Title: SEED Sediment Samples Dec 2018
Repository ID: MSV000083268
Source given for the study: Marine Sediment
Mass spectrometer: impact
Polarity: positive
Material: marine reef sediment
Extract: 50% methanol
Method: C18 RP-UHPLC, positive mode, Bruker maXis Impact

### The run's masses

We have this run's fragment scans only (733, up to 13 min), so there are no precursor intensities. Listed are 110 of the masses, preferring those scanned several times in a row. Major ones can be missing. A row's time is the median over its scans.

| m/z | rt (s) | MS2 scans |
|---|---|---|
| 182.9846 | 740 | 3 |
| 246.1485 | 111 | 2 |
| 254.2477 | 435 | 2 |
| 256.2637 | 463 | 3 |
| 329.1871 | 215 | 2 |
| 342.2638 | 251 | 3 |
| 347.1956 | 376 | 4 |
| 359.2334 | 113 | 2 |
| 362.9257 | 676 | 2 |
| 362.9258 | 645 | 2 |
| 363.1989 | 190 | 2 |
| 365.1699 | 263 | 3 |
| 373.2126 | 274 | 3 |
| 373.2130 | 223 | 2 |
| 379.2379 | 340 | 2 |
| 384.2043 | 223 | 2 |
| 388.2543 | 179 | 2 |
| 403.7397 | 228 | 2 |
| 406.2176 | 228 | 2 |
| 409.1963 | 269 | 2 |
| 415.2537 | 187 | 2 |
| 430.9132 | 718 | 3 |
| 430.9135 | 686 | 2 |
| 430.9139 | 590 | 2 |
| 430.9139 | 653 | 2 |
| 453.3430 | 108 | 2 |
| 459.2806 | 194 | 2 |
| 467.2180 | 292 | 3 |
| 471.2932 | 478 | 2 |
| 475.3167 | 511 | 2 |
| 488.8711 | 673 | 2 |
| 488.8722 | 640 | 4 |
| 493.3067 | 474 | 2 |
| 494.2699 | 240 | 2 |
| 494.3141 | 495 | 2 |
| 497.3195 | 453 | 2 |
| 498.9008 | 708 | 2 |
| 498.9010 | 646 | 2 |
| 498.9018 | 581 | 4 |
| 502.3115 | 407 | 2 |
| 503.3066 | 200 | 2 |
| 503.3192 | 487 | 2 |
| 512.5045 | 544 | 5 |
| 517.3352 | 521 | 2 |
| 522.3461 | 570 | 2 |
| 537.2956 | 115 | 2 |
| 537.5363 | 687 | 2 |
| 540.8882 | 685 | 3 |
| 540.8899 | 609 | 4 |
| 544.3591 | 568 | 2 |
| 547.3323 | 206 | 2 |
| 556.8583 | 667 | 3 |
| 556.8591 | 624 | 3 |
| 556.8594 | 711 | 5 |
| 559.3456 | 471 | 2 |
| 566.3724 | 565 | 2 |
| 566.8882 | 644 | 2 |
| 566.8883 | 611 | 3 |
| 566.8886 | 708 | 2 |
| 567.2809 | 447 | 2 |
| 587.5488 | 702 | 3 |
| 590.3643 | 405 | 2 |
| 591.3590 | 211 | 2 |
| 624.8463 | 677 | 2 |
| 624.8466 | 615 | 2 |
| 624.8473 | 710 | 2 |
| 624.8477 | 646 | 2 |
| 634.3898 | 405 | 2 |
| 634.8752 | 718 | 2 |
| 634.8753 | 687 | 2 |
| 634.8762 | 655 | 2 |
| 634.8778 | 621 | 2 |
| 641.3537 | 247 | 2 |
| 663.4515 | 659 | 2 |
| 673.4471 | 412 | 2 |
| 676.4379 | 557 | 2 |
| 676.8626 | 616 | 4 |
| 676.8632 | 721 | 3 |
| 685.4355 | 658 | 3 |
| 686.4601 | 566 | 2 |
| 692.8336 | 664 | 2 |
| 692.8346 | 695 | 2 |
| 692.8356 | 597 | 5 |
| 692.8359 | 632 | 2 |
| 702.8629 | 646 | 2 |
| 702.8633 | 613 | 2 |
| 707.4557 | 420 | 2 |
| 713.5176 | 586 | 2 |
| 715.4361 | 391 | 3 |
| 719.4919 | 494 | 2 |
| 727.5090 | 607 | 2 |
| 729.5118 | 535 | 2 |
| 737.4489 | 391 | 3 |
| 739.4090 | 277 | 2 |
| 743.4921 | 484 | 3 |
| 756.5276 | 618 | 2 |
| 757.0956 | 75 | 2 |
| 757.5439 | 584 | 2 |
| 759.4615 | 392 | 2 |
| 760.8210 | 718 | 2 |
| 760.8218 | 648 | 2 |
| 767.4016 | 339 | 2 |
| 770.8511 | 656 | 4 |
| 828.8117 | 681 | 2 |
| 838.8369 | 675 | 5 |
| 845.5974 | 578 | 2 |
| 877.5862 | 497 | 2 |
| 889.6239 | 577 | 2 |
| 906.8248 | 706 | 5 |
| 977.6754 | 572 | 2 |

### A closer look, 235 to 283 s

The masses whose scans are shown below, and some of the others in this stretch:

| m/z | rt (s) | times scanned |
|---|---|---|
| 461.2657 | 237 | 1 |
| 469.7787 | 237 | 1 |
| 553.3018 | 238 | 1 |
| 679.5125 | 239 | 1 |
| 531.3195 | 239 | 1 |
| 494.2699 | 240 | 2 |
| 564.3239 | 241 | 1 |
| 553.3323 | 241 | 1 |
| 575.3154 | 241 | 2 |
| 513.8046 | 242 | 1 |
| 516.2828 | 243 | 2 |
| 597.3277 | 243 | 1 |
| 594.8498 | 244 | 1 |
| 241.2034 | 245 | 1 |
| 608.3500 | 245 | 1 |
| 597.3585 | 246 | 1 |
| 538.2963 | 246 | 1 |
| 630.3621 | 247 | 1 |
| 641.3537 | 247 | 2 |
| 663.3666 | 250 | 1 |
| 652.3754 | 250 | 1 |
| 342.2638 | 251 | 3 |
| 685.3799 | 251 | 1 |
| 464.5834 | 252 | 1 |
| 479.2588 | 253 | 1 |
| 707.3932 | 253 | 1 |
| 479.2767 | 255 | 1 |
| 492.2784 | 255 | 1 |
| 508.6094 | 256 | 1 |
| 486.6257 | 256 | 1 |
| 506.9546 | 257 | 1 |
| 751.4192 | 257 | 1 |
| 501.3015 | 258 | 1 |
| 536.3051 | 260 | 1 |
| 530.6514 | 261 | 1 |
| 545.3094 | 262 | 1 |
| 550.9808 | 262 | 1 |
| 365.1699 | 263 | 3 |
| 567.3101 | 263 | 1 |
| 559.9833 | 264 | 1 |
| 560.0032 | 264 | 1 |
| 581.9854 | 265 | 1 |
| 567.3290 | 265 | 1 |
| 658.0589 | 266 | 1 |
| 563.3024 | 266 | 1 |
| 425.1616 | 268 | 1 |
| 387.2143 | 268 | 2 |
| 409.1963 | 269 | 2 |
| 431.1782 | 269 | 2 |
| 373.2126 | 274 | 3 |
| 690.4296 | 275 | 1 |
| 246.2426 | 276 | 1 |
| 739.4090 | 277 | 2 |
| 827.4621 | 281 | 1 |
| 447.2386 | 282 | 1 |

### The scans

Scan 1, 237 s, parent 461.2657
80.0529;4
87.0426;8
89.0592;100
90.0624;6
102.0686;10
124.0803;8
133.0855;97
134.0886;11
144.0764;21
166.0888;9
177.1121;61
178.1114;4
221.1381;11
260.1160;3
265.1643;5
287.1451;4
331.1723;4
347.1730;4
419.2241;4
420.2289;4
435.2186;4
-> Low-mass fragments fit 144.0764 C5H10N3O2+, 133.0855 C6H13O3+, 89.0592 C4H9O2+. Often a marker: 133.0855 (polyethylene glycol unit), 89.0592 (polyethylene glycol unit); isomers are possible. Formula: undetermined. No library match.

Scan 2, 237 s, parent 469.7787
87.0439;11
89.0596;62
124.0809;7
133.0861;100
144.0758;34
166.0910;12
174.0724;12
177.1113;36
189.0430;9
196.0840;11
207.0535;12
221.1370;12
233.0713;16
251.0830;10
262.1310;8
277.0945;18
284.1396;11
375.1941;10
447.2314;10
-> Low-mass fragments fit 133.0861 C6H13O3+, 89.0596 C4H9O2+, 87.0439 C4H7O2+. Often a marker: 133.0861 (polyethylene glycol unit), 89.0596 (polyethylene glycol unit); isomers are possible. Formula: undetermined. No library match.

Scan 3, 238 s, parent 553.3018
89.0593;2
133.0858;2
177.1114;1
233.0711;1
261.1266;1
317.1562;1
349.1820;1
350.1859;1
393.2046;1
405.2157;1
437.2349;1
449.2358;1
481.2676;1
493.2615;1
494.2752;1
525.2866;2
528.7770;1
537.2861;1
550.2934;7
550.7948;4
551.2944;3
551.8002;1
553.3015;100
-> Low-mass fragments fit 133.0858 C6H13O3+, 89.0593 C4H9O2+. Often a marker: 133.0858 (polyethylene glycol unit), 89.0593 (polyethylene glycol unit); isomers are possible. Formula: undetermined. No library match.

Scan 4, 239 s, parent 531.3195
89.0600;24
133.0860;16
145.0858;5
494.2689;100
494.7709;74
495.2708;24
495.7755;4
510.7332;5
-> Low-mass fragments fit 133.0860 C6H13O3+, 89.0600 C4H9O2+. Often a marker: 133.0860 (polyethylene glycol unit), 89.0600 (polyethylene glycol unit); isomers are possible. Formula: undetermined. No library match.

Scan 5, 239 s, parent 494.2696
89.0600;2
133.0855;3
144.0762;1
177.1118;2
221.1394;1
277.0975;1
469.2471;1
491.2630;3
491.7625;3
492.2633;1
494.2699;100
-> Low-mass fragments fit 144.0762 C5H10N3O2+, 133.0855 C6H13O3+, 89.0600 C4H9O2+. Often a marker: 133.0855 (polyethylene glycol unit), 89.0600 (polyethylene glycol unit); isomers are possible. Formula: undetermined. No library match.

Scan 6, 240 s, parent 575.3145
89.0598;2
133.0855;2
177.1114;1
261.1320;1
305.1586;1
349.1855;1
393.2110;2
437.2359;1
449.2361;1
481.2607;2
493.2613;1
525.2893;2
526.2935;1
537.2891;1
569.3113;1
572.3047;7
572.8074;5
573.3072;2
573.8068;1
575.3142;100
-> Low-mass fragments fit 133.0855 C6H13O3+, 89.0598 C4H9O2+. Often a marker: 133.0855 (polyethylene glycol unit), 89.0598 (polyethylene glycol unit); isomers are possible. Formula: undetermined. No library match.

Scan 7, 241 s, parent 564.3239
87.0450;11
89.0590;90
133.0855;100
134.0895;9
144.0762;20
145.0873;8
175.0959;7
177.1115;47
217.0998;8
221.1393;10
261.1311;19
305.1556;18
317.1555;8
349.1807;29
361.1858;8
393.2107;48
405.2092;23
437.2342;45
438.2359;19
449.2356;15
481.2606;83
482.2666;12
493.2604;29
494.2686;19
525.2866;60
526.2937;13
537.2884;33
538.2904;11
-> Low-mass fragments fit 144.0762 C5H10N3O2+, 133.0855 C6H13O3+, 89.0590 C4H9O2+. Often a marker: 133.0855 (polyethylene glycol unit), 89.0590 (polyethylene glycol unit); isomers are possible. Formula: undetermined. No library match.

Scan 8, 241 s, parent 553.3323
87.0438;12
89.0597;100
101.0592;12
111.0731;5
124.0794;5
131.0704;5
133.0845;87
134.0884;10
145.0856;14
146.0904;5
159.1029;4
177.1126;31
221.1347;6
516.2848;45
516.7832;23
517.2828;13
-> Low-mass fragments fit 145.0856 C7H13O3+, 131.0704 C6H11O3+, 101.0592 C5H9O2+, 89.0597 C4H9O2+, 87.0438 C4H7O2+. Often a marker: 89.0597 (polyethylene glycol unit); isomers are possible. Formula: undetermined. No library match.

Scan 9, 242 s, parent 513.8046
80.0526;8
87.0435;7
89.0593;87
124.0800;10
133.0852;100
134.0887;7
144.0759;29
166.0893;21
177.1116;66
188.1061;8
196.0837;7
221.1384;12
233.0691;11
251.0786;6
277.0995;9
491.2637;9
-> Low-mass fragments fit 89.0593 C4H9O2+, 87.0435 C4H7O2+. Often a marker: 89.0593 (polyethylene glycol unit); isomers are possible. Formula: undetermined. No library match.

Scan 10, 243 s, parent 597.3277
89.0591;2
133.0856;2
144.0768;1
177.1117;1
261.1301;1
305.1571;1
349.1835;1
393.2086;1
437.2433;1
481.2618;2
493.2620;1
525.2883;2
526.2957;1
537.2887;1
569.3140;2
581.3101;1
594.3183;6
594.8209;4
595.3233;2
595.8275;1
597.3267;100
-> Low-mass fragments fit 144.0768 C5H10N3O2+, 133.0856 C6H13O3+, 89.0591 C4H9O2+. Often a marker: 133.0856 (polyethylene glycol unit), 89.0591 (polyethylene glycol unit); isomers are possible. Formula: undetermined. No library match.

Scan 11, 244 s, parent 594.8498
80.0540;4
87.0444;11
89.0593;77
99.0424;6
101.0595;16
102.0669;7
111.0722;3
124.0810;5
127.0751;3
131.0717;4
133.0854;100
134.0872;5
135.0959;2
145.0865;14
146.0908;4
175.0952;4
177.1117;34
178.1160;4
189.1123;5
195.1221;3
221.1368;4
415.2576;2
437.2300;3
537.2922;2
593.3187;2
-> Low-mass fragments fit 133.0854 C6H13O3+, 101.0595 C5H9O2+, 89.0593 C4H9O2+, 87.0444 C4H7O2+. Often a marker: 133.0854 (polyethylene glycol unit), 89.0593 (polyethylene glycol unit); isomers are possible. Formula: undetermined. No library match.

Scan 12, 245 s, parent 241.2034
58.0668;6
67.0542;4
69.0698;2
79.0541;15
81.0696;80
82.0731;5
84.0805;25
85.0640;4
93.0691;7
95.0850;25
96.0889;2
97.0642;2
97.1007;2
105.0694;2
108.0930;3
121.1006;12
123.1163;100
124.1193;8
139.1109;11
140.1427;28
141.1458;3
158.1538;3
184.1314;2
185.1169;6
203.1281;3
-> Low-mass fragments fit 140.1427 C9H18N+, 84.0805 C5H10N+. Often a marker: 84.0805 (lysine or pipecolate immonium); isomers are possible. Formula: undetermined. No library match.

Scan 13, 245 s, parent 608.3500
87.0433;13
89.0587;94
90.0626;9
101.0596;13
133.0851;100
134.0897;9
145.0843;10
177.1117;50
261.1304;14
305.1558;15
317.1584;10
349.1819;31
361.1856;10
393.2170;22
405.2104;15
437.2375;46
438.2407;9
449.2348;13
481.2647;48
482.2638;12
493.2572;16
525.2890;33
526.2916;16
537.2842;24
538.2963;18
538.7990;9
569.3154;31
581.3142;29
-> Best ion formula, uncertain: C25H54NO15+. The call may need more than this one scan.
Annotated peaks:
- 525.2890 = C24H45O12+
- 481.2647 = C22H41O11+
- 317.1584 = C15H25O7+
- 177.1117 = C8H17O4+
- 133.0851 = C6H13O3+
- 101.0596 = C5H9O2+
- 89.0587 = C4H9O2+
- 87.0433 = C4H7O2+

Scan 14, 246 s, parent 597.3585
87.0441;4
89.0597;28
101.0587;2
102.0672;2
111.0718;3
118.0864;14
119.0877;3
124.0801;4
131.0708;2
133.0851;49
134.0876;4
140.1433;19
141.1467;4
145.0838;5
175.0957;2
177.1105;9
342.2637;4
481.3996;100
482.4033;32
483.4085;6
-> Low-mass fragments fit 140.1433 C9H18N+, 118.0864 C5H12NO2+, 89.0597 C4H9O2+. Often a marker: 89.0597 (polyethylene glycol unit); isomers are possible. Formula: undetermined. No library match.

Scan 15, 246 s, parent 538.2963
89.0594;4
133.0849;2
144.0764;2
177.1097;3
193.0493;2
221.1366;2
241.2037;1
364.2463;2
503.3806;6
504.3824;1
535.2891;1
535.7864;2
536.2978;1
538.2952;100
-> Low-mass fragments fit 144.0764 C5H10N3O2+, 89.0594 C4H9O2+. Often a marker: 89.0594 (polyethylene glycol unit); isomers are possible. Formula: undetermined. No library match.

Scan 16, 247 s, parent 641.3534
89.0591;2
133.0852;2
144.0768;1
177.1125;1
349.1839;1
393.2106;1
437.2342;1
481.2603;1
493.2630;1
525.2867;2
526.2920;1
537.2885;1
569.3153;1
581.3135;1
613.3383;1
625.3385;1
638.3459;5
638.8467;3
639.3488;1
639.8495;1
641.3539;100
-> Low-mass fragments fit 144.0768 C5H10N3O2+, 89.0591 C4H9O2+. Often a marker: 89.0591 (polyethylene glycol unit); isomers are possible. Formula: undetermined. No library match.

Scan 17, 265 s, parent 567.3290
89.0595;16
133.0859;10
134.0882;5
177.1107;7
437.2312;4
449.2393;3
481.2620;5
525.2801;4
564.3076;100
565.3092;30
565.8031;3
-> Low-mass fragments fit 133.0859 C6H13O3+, 89.0595 C4H9O2+. Often a marker: 89.0595 (polyethylene glycol unit); isomers are possible. Formula: undetermined. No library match.

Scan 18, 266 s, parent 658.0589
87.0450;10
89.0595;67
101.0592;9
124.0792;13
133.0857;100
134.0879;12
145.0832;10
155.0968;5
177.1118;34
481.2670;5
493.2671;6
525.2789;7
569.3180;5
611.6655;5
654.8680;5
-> Low-mass fragments fit 133.0857 C6H13O3+, 89.0595 C4H9O2+. Often a marker: 133.0857 (polyethylene glycol unit), 89.0595 (polyethylene glycol unit); isomers are possible. Formula: undetermined. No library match.

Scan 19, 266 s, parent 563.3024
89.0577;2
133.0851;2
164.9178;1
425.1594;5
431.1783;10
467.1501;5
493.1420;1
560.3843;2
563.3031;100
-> Best ion formula, uncertain: C25H48NaO12+. Another ion of the same compound would help confirm this.

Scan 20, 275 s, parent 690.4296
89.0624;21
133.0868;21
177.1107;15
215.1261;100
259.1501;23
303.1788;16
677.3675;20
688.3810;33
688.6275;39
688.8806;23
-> Ion formula C31H64NO15+; adduct and structure open. This scan alone may not settle the call.

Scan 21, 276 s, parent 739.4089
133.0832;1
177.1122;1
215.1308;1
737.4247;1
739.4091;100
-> Ion formula C33H64NaO16+; adduct and structure open. Another ion of the same compound would help confirm this.

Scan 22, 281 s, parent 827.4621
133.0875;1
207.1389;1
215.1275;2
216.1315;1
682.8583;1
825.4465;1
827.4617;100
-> Best ion formula, uncertain: C37H72NaO18+. Another ion of the same compound would help confirm this.

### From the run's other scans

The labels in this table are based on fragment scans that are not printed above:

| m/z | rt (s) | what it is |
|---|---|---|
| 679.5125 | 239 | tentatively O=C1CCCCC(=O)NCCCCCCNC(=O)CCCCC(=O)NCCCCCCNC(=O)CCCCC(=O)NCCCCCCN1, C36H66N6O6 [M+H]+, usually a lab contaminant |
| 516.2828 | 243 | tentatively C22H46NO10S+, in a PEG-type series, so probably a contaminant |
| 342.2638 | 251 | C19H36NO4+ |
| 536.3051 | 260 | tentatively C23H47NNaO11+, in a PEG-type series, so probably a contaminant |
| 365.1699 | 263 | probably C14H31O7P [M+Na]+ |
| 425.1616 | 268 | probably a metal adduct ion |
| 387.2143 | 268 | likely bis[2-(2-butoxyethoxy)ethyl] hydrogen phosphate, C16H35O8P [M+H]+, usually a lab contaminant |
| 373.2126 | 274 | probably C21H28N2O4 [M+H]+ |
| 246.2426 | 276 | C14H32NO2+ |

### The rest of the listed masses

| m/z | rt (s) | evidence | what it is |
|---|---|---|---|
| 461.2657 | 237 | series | probably an ethoxylated polymer, one of a series with steps of C2H4O |
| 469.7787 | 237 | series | probably an ethoxylated polymer, one of a series with steps of C2H4O |
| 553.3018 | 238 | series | probably an ethoxylated polymer, one of a series with steps of C2H4O |
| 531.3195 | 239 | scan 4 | not assigned |
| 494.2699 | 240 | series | probably an ethoxylated polymer, one of a series with steps of C2H4O |
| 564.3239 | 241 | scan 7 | not assigned |
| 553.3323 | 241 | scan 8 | not assigned |
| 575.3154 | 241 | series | probably an ethoxylated polymer, one of a series with steps of C2H4O |
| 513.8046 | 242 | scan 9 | not assigned |
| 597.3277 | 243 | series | probably an ethoxylated polymer, one of a series with steps of C2H4O |
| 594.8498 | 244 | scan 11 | not assigned |
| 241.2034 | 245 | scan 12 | not assigned |
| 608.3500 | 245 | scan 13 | tentatively C25H54NO15+ |
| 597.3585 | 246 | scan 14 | not assigned |
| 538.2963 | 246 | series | probably an ethoxylated polymer, one of a series with steps of C2H4O |
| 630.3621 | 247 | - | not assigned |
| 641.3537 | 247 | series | probably an ethoxylated polymer, one of a series with steps of C2H4O |
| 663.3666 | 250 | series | probably an ethoxylated polymer, one of a series with steps of C2H4O |
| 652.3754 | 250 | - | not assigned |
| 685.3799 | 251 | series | probably an ethoxylated polymer, one of a series with steps of C2H4O |
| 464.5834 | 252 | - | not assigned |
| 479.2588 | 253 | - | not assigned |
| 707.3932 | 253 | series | probably an ethoxylated polymer, one of a series with steps of C2H4O |
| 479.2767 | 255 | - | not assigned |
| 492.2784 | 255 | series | probably an ethoxylated polymer, one of a series with steps of C2H4O |
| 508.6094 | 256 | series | probably an ethoxylated polymer, one of a series with steps of C2H4O |
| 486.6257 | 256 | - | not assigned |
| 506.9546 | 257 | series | probably an ethoxylated polymer, one of a series with steps of C2H4O |
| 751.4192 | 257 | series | probably an ethoxylated polymer, one of a series with steps of C2H4O |
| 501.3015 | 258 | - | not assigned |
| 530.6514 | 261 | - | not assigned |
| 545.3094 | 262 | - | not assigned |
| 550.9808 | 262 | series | probably an ethoxylated polymer, one of a series with steps of C2H4O |
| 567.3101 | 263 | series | probably an ethoxylated polymer, one of a series with steps of C2H4O |
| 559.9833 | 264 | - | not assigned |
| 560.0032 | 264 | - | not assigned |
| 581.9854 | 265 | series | probably an ethoxylated polymer, one of a series with steps of C2H4O |
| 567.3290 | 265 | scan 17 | not assigned |
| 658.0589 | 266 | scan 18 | not assigned |
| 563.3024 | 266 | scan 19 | tentatively C25H48NaO12+ |
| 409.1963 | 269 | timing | probably [M+Na]+ of the molecule that gives 387.2143 (C16H35O8P), usually a lab contaminant |
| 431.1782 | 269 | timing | probably [M+2Na-H]+ of the molecule that gives 387.2143 (C16H35O8P), usually a lab contaminant |
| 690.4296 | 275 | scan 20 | probably C31H64NO15+ |
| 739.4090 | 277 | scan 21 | probably C33H64NaO16+ |
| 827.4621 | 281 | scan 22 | tentatively C37H72NaO18+ |
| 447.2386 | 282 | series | probably an ethoxylated polymer, one of a series with steps of C2H4O |

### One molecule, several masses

- At 268 s, 3 masses probably come from one molecule, likely bis[2-(2-butoxyethoxy)ethyl] hydrogen phosphate (C16H35O8P), usually a lab contaminant: 387.2143 [M+H]+, 409.1963 [M+Na]+ and 431.1782 [M+2Na-H]+.